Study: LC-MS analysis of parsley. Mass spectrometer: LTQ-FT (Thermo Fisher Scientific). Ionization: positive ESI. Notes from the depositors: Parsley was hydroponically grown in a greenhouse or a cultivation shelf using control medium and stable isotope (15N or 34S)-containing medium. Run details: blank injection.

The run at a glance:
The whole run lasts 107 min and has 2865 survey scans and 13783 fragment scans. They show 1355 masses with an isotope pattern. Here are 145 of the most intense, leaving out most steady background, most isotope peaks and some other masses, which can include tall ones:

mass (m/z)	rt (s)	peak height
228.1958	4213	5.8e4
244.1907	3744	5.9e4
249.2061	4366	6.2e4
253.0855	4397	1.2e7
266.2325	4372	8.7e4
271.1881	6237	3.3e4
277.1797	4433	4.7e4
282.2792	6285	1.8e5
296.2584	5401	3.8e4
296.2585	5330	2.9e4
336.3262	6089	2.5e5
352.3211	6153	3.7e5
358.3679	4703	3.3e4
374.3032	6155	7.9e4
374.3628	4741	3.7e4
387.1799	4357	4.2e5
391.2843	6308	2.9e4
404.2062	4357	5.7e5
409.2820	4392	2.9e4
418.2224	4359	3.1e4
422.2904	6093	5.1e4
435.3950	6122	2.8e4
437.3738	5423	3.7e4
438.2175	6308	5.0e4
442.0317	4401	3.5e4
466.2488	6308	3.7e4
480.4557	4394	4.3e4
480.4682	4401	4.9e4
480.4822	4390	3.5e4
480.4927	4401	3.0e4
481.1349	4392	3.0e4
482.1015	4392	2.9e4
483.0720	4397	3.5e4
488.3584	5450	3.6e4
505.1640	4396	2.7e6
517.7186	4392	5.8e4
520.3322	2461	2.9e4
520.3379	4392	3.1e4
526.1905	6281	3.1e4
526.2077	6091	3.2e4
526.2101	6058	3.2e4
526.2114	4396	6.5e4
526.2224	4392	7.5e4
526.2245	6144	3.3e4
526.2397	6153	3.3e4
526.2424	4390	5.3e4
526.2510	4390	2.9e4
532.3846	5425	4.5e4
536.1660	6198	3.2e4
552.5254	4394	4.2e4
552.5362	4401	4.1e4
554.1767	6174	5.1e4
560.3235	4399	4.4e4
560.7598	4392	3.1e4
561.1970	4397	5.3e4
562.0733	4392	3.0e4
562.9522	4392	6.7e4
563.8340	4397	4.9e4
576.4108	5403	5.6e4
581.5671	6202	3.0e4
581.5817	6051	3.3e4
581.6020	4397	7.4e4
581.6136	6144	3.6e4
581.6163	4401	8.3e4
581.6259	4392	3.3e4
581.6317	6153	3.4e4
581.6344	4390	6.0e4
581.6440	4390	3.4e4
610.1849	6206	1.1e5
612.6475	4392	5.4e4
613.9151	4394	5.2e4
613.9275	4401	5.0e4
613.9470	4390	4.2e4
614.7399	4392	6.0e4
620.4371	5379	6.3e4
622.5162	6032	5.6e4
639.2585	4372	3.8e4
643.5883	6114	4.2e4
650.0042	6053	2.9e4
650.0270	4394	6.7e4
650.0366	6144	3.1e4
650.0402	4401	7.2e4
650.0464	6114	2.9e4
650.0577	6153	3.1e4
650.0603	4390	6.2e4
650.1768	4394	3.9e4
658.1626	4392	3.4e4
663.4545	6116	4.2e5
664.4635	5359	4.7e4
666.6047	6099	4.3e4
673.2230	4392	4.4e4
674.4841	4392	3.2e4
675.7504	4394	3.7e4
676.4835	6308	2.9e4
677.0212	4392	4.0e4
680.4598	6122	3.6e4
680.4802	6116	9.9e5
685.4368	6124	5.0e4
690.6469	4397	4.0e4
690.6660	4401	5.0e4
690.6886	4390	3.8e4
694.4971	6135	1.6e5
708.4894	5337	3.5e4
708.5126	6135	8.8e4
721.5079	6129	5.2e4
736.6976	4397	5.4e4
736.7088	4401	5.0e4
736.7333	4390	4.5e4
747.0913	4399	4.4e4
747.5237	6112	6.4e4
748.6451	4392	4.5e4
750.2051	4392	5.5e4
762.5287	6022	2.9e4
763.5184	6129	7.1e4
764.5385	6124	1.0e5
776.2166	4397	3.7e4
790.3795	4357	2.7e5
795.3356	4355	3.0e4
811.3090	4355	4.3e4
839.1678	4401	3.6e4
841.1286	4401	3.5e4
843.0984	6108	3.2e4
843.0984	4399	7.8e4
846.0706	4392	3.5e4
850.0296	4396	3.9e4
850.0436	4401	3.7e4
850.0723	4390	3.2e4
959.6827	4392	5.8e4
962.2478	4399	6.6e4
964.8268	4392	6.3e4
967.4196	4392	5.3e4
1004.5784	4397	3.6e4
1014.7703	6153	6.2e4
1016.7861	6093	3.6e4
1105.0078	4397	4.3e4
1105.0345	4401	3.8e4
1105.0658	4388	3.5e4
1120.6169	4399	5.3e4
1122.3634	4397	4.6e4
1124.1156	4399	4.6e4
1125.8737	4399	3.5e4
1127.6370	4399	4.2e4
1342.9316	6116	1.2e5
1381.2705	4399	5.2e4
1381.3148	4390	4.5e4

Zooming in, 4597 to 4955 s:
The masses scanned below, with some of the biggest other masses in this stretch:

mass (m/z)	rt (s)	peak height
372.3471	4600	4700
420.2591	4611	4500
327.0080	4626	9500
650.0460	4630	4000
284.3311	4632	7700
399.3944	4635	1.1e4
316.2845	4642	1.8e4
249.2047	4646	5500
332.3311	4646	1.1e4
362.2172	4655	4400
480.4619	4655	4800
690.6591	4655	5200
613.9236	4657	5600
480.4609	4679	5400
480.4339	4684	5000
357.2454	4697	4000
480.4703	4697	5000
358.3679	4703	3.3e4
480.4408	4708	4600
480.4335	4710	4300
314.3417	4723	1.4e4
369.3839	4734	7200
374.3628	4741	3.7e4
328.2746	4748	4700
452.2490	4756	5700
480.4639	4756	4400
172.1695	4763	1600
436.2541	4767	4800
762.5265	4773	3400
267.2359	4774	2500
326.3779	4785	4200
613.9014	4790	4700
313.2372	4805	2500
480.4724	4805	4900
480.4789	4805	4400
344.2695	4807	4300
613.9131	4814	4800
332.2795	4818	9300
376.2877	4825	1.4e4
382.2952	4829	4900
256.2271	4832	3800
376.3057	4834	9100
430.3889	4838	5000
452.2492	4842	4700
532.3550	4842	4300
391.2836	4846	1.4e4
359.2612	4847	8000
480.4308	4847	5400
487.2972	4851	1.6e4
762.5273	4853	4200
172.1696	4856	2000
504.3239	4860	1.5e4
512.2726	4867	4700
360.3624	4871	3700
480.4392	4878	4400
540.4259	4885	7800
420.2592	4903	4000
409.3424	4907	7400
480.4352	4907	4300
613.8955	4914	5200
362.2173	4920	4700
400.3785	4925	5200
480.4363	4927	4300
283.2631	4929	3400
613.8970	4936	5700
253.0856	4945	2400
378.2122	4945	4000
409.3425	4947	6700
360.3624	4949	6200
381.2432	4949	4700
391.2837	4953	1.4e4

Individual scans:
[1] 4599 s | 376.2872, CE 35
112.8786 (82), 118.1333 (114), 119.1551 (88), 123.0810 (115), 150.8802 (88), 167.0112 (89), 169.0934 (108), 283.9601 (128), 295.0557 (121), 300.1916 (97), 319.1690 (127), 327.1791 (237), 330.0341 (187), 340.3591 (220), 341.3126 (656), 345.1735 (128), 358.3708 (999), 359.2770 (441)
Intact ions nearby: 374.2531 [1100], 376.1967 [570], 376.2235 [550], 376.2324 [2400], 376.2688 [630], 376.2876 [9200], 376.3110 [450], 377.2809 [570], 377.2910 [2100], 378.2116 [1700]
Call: No confident formula. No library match.

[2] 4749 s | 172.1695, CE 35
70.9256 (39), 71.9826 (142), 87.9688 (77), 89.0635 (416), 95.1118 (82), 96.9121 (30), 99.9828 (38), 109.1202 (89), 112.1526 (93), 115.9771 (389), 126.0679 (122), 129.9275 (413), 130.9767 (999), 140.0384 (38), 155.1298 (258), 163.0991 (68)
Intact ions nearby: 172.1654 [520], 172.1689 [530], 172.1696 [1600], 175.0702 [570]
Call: Ion formula probably C10H22NO+. Some main peaks are unassigned, so the spectrum may be mixed.

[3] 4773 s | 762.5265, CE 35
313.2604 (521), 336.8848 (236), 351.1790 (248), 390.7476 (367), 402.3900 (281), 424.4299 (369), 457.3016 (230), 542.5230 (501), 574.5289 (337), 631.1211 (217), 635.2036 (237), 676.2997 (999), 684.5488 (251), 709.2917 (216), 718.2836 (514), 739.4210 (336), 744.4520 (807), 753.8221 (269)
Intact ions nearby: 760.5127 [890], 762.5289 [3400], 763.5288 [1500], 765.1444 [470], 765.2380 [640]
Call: Ion formula probably C40H77NO10P+. Some main peaks are unassigned, so the spectrum may be mixed.

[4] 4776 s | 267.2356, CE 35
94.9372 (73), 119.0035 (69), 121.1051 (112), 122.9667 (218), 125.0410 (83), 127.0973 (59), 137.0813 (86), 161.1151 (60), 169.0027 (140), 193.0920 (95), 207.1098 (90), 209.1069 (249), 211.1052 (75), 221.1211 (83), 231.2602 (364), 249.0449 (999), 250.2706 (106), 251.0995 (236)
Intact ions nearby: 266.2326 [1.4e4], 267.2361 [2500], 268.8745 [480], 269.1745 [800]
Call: Neutral losses: HCl to 231.2602. No confident formula. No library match.

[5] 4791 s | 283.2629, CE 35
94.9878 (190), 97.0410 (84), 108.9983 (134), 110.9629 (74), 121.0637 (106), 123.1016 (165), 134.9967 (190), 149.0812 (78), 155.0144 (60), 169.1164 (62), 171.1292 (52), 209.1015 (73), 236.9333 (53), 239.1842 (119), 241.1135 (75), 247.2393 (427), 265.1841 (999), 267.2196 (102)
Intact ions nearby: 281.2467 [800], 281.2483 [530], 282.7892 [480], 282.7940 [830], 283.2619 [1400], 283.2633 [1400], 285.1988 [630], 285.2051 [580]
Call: Ion formula probably C18H35O2+. Some main peaks are unassigned, so the spectrum may be mixed. The spectrum may be mixed.

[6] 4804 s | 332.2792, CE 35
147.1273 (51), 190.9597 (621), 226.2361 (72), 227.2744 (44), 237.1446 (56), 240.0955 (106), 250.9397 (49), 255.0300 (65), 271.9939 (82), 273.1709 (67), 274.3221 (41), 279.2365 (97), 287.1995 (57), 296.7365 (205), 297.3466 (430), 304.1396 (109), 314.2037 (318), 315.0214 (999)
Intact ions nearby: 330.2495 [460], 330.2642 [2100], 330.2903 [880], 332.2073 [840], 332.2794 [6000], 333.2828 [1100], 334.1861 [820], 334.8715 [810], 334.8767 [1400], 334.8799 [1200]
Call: Ion formula probably C18H38NO4+. Some main peaks are unassigned, so the spectrum may be mixed.

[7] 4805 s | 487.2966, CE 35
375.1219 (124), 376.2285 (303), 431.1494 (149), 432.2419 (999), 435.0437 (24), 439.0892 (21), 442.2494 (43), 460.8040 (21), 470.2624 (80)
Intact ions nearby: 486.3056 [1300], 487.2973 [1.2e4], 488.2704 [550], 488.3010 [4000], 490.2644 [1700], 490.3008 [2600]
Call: Formula candidates: C31H39N2O3+ 0.15. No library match.

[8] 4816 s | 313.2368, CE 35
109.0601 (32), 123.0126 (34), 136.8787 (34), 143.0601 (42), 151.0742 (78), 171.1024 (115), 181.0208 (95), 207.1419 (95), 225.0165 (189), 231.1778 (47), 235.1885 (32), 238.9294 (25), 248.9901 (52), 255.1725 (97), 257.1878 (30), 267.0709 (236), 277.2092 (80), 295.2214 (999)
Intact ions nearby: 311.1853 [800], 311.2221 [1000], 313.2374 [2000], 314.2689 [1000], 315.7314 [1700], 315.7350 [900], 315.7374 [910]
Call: Ion formula probably C18H33O4+. Some main peaks are unassigned, so the spectrum may be mixed.

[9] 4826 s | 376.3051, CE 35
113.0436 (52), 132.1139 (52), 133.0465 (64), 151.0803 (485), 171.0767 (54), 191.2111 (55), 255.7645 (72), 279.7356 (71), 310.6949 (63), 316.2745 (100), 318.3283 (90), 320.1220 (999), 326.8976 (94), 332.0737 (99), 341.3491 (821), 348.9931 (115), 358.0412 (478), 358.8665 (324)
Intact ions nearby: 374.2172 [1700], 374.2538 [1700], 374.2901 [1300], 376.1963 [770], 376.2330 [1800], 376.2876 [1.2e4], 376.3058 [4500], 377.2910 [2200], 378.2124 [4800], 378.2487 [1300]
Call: No confident formula. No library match. The spectrum may be mixed.

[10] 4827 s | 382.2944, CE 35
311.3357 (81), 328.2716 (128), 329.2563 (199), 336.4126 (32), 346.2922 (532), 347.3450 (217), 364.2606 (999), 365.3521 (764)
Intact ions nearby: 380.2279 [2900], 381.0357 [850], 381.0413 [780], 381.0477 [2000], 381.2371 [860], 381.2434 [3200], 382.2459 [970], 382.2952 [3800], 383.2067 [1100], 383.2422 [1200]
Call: Ion formula probably C22H40NO4+.

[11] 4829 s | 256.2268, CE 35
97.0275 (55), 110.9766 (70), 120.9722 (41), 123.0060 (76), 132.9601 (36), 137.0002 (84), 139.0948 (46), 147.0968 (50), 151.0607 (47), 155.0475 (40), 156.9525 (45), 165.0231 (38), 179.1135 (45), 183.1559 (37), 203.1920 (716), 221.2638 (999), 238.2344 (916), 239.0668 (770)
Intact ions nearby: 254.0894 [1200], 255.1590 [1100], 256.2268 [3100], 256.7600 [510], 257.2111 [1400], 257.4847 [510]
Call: Ion formula probably C15H30NO2+. Some main peaks are unassigned, so the spectrum may be mixed.

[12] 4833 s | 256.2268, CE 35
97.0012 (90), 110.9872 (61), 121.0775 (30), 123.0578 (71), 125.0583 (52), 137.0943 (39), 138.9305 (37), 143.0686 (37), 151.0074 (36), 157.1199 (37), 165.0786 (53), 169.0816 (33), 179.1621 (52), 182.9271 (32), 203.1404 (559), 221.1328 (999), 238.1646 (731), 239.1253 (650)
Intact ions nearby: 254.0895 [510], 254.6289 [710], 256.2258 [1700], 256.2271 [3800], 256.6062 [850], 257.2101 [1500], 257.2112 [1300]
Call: Ion formula probably C15H30NO2+. Some main peaks are unassigned, so the spectrum may be mixed.

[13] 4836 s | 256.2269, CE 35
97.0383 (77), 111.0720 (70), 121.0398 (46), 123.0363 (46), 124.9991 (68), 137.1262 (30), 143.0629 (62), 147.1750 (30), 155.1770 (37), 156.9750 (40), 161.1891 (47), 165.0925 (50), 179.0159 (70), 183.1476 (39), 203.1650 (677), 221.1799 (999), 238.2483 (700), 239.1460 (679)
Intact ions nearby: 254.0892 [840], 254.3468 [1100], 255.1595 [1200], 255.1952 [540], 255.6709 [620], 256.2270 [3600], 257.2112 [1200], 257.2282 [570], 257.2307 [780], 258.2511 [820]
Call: Ion formula probably C15H30NO2+. Some main peaks are unassigned, so the spectrum may be mixed.

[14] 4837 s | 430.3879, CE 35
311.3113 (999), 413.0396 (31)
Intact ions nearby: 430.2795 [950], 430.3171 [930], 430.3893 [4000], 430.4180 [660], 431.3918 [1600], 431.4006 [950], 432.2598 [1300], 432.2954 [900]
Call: Ion formula probably C25H52NO4+. This scan alone may not settle the call. Some main peaks are unassigned, so the spectrum may be mixed.

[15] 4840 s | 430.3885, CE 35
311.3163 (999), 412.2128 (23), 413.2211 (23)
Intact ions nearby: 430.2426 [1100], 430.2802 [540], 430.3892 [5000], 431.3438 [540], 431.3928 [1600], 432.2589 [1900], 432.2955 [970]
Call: Ion formula probably C25H52NO4+. This scan alone may not settle the call.

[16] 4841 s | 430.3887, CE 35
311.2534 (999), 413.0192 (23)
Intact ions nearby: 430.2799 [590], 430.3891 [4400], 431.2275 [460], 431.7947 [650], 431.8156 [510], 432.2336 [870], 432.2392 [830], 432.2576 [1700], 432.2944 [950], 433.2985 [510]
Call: Ion formula probably C25H52NO4+. Some main peaks are unassigned, so the spectrum may be mixed.

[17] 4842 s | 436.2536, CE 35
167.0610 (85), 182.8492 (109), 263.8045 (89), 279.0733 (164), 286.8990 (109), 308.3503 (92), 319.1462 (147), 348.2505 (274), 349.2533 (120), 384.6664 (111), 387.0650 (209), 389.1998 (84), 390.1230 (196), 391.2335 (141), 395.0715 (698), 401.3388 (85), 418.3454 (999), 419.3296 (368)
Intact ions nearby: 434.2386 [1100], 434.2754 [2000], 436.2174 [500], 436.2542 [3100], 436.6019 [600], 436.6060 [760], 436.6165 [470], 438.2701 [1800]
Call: Neutral losses: CH3NO to 391.2335. No confident formula. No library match.

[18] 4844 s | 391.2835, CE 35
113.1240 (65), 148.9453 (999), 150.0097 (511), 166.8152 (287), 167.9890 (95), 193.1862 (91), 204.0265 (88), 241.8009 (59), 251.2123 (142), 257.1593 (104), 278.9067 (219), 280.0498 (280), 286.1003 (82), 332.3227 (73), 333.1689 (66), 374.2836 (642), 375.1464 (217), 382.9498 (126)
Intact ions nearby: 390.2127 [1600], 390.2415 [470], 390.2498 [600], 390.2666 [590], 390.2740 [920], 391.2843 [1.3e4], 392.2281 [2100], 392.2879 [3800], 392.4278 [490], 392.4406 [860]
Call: Ion formula probably C24H39O4+. Some main peaks are unassigned, so the spectrum may be mixed.

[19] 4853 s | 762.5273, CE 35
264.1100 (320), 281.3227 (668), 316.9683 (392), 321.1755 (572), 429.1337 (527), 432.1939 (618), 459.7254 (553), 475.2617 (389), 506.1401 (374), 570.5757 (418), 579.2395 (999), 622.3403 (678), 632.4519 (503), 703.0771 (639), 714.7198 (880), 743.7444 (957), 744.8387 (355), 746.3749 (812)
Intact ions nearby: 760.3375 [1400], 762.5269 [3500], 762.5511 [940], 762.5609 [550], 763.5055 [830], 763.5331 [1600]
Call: Ion formula probably C40H77NO10P+. Some main peaks are unassigned, so the spectrum may be mixed.

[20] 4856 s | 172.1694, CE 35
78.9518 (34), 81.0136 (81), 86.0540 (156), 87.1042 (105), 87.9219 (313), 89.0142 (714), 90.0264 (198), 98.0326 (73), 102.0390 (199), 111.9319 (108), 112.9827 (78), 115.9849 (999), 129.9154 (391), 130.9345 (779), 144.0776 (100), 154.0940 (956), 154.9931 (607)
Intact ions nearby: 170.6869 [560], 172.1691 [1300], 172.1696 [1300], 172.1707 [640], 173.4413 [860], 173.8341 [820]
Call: Ion formula probably C10H22NO+. Some main peaks are unassigned, so the spectrum may be mixed. The spectrum may be mixed.

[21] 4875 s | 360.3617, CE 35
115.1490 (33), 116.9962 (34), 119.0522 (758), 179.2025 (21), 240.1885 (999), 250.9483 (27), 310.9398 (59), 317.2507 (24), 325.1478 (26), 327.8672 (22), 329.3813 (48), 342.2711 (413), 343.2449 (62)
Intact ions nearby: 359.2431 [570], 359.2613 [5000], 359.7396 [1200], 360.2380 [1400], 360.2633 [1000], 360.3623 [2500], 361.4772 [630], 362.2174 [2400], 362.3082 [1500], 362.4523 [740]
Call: Ion formula probably C25H46N+. Some main peaks are unassigned, so the spectrum may be mixed. The spectrum may be mixed.

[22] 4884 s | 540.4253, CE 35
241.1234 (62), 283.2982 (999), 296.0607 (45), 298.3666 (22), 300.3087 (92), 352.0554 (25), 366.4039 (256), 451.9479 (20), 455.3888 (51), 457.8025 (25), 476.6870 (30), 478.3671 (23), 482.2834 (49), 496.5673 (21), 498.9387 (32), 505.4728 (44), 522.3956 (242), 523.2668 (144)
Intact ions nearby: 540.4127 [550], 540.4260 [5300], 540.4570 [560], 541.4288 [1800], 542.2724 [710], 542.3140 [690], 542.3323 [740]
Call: Ion formula probably C31H58NO6+.

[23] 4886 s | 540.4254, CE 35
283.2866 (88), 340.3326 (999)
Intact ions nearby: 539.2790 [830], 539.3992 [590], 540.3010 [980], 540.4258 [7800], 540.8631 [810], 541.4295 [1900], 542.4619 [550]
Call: Formula candidates: C31H58NO6+ 0.62. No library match.

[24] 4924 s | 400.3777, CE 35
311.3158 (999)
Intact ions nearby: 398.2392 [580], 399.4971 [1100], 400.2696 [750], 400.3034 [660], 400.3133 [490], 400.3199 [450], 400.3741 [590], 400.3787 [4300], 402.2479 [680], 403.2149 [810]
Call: Ion formula probably C24H50NO3+. This scan alone may not settle the call.

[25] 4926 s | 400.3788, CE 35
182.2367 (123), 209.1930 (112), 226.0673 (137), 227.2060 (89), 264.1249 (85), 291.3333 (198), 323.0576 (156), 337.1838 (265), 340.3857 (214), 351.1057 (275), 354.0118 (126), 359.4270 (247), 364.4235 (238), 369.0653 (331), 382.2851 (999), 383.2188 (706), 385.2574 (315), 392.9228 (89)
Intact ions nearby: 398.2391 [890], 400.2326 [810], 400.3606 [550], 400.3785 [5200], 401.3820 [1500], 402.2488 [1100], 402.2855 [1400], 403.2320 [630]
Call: Ion formula probably C24H50NO3+. This scan alone may not settle the call. Some main peaks are unassigned, so the spectrum may be mixed.

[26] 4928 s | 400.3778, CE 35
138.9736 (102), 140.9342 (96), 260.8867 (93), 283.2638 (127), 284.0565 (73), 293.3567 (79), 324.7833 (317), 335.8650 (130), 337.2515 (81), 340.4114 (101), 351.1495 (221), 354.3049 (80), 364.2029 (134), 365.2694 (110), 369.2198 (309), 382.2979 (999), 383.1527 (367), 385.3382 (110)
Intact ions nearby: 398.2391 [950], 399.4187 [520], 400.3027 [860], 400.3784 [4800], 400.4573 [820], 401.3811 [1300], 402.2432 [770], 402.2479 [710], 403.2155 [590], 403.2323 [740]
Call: Ion formula probably C24H50NO3+. This scan alone may not settle the call. Some main peaks are unassigned, so the spectrum may be mixed.

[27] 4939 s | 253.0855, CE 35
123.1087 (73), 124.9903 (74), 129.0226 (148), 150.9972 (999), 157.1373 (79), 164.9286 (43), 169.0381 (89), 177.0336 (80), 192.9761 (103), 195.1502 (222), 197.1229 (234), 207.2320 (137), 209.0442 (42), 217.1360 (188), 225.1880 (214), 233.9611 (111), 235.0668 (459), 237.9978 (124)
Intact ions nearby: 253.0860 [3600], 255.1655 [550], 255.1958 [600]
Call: Ion formula probably C16H13O3+. This ion alone may not settle the call. Some main peaks are unassigned, so the spectrum may be mixed.

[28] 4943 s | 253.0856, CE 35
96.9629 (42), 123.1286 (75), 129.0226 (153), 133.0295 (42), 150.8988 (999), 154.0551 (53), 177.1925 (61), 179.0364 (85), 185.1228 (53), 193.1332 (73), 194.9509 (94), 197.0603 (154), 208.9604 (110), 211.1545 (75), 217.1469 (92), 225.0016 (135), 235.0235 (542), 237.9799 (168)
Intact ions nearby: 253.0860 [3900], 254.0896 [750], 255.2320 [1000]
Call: Ion formula probably C16H13O3+. This ion alone may not settle the call. Some main peaks are unassigned, so the spectrum may be mixed.

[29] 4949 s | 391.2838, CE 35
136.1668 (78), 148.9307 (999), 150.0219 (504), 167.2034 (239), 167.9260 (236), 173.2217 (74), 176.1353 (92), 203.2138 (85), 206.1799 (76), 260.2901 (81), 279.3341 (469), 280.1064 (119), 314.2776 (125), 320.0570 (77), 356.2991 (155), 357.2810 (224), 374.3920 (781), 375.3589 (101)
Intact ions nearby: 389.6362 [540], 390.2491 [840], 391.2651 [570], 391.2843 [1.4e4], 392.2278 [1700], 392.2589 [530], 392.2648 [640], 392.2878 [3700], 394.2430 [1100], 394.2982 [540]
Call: Ion formula probably C24H39O4+. Some main peaks are unassigned, so the spectrum may be mixed.

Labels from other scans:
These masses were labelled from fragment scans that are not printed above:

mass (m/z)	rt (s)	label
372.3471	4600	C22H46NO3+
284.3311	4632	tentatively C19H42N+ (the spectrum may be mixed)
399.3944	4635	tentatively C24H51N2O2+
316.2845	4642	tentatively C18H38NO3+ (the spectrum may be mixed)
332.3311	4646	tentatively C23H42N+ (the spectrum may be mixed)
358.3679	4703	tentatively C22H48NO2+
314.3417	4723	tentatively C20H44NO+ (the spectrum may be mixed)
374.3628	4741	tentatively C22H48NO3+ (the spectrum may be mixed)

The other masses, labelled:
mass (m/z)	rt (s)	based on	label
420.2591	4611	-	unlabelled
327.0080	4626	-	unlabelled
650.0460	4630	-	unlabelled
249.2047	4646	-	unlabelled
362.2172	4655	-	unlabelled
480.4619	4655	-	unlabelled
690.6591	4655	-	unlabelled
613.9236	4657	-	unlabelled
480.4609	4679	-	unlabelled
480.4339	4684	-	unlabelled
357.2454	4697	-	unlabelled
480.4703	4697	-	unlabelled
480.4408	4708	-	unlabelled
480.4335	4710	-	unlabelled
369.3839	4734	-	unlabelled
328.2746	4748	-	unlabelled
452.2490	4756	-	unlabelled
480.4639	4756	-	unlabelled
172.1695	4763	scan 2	tentatively C10H22NO+ (the spectrum may be mixed)
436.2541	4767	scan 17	unlabelled
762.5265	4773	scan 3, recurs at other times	tentatively C40H77NO10P+ (the spectrum may be mixed) (perhaps background, or a peak's tail)
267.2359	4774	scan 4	unlabelled
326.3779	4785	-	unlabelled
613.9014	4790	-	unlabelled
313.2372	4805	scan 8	tentatively C18H33O4+ (the spectrum may be mixed)
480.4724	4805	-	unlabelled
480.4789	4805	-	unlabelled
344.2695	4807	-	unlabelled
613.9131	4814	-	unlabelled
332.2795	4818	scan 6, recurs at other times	tentatively C18H38NO4+ (the spectrum may be mixed) (perhaps background, or a peak's tail)
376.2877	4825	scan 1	unlabelled
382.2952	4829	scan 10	tentatively C22H40NO4+
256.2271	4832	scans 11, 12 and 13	tentatively C15H30NO2+ (the spectrum may be mixed)
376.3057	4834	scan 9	unlabelled
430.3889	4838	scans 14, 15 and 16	tentatively C25H52NO4+ (the spectrum may be mixed)
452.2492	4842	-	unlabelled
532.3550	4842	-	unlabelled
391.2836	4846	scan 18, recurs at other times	tentatively C24H39O4+ (the spectrum may be mixed) (perhaps background, or a peak's tail)
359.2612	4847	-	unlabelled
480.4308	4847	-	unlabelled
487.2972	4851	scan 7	unlabelled
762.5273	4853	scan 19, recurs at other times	tentatively C40H77NO10P+ (the spectrum may be mixed) (perhaps background, or a peak's tail)
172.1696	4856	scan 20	tentatively C10H22NO+ (the spectrum may be mixed)
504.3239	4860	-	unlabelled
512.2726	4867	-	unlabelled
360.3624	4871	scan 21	tentatively C25H46N+ (the spectrum may be mixed)
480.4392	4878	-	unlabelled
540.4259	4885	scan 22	tentatively C31H58NO6+
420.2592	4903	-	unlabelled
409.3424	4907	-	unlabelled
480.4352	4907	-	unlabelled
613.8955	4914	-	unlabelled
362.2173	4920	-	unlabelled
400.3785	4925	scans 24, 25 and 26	tentatively C24H50NO3+
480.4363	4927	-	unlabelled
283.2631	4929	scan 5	tentatively C18H35O2+ (the spectrum may be mixed)
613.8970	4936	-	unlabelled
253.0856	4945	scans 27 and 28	tentatively C16H13O3+ (the spectrum may be mixed)
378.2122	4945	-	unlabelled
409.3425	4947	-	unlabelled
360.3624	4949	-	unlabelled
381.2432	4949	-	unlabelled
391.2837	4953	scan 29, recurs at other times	tentatively C24H39O4+ (the spectrum may be mixed) (perhaps background, or a peak's tail)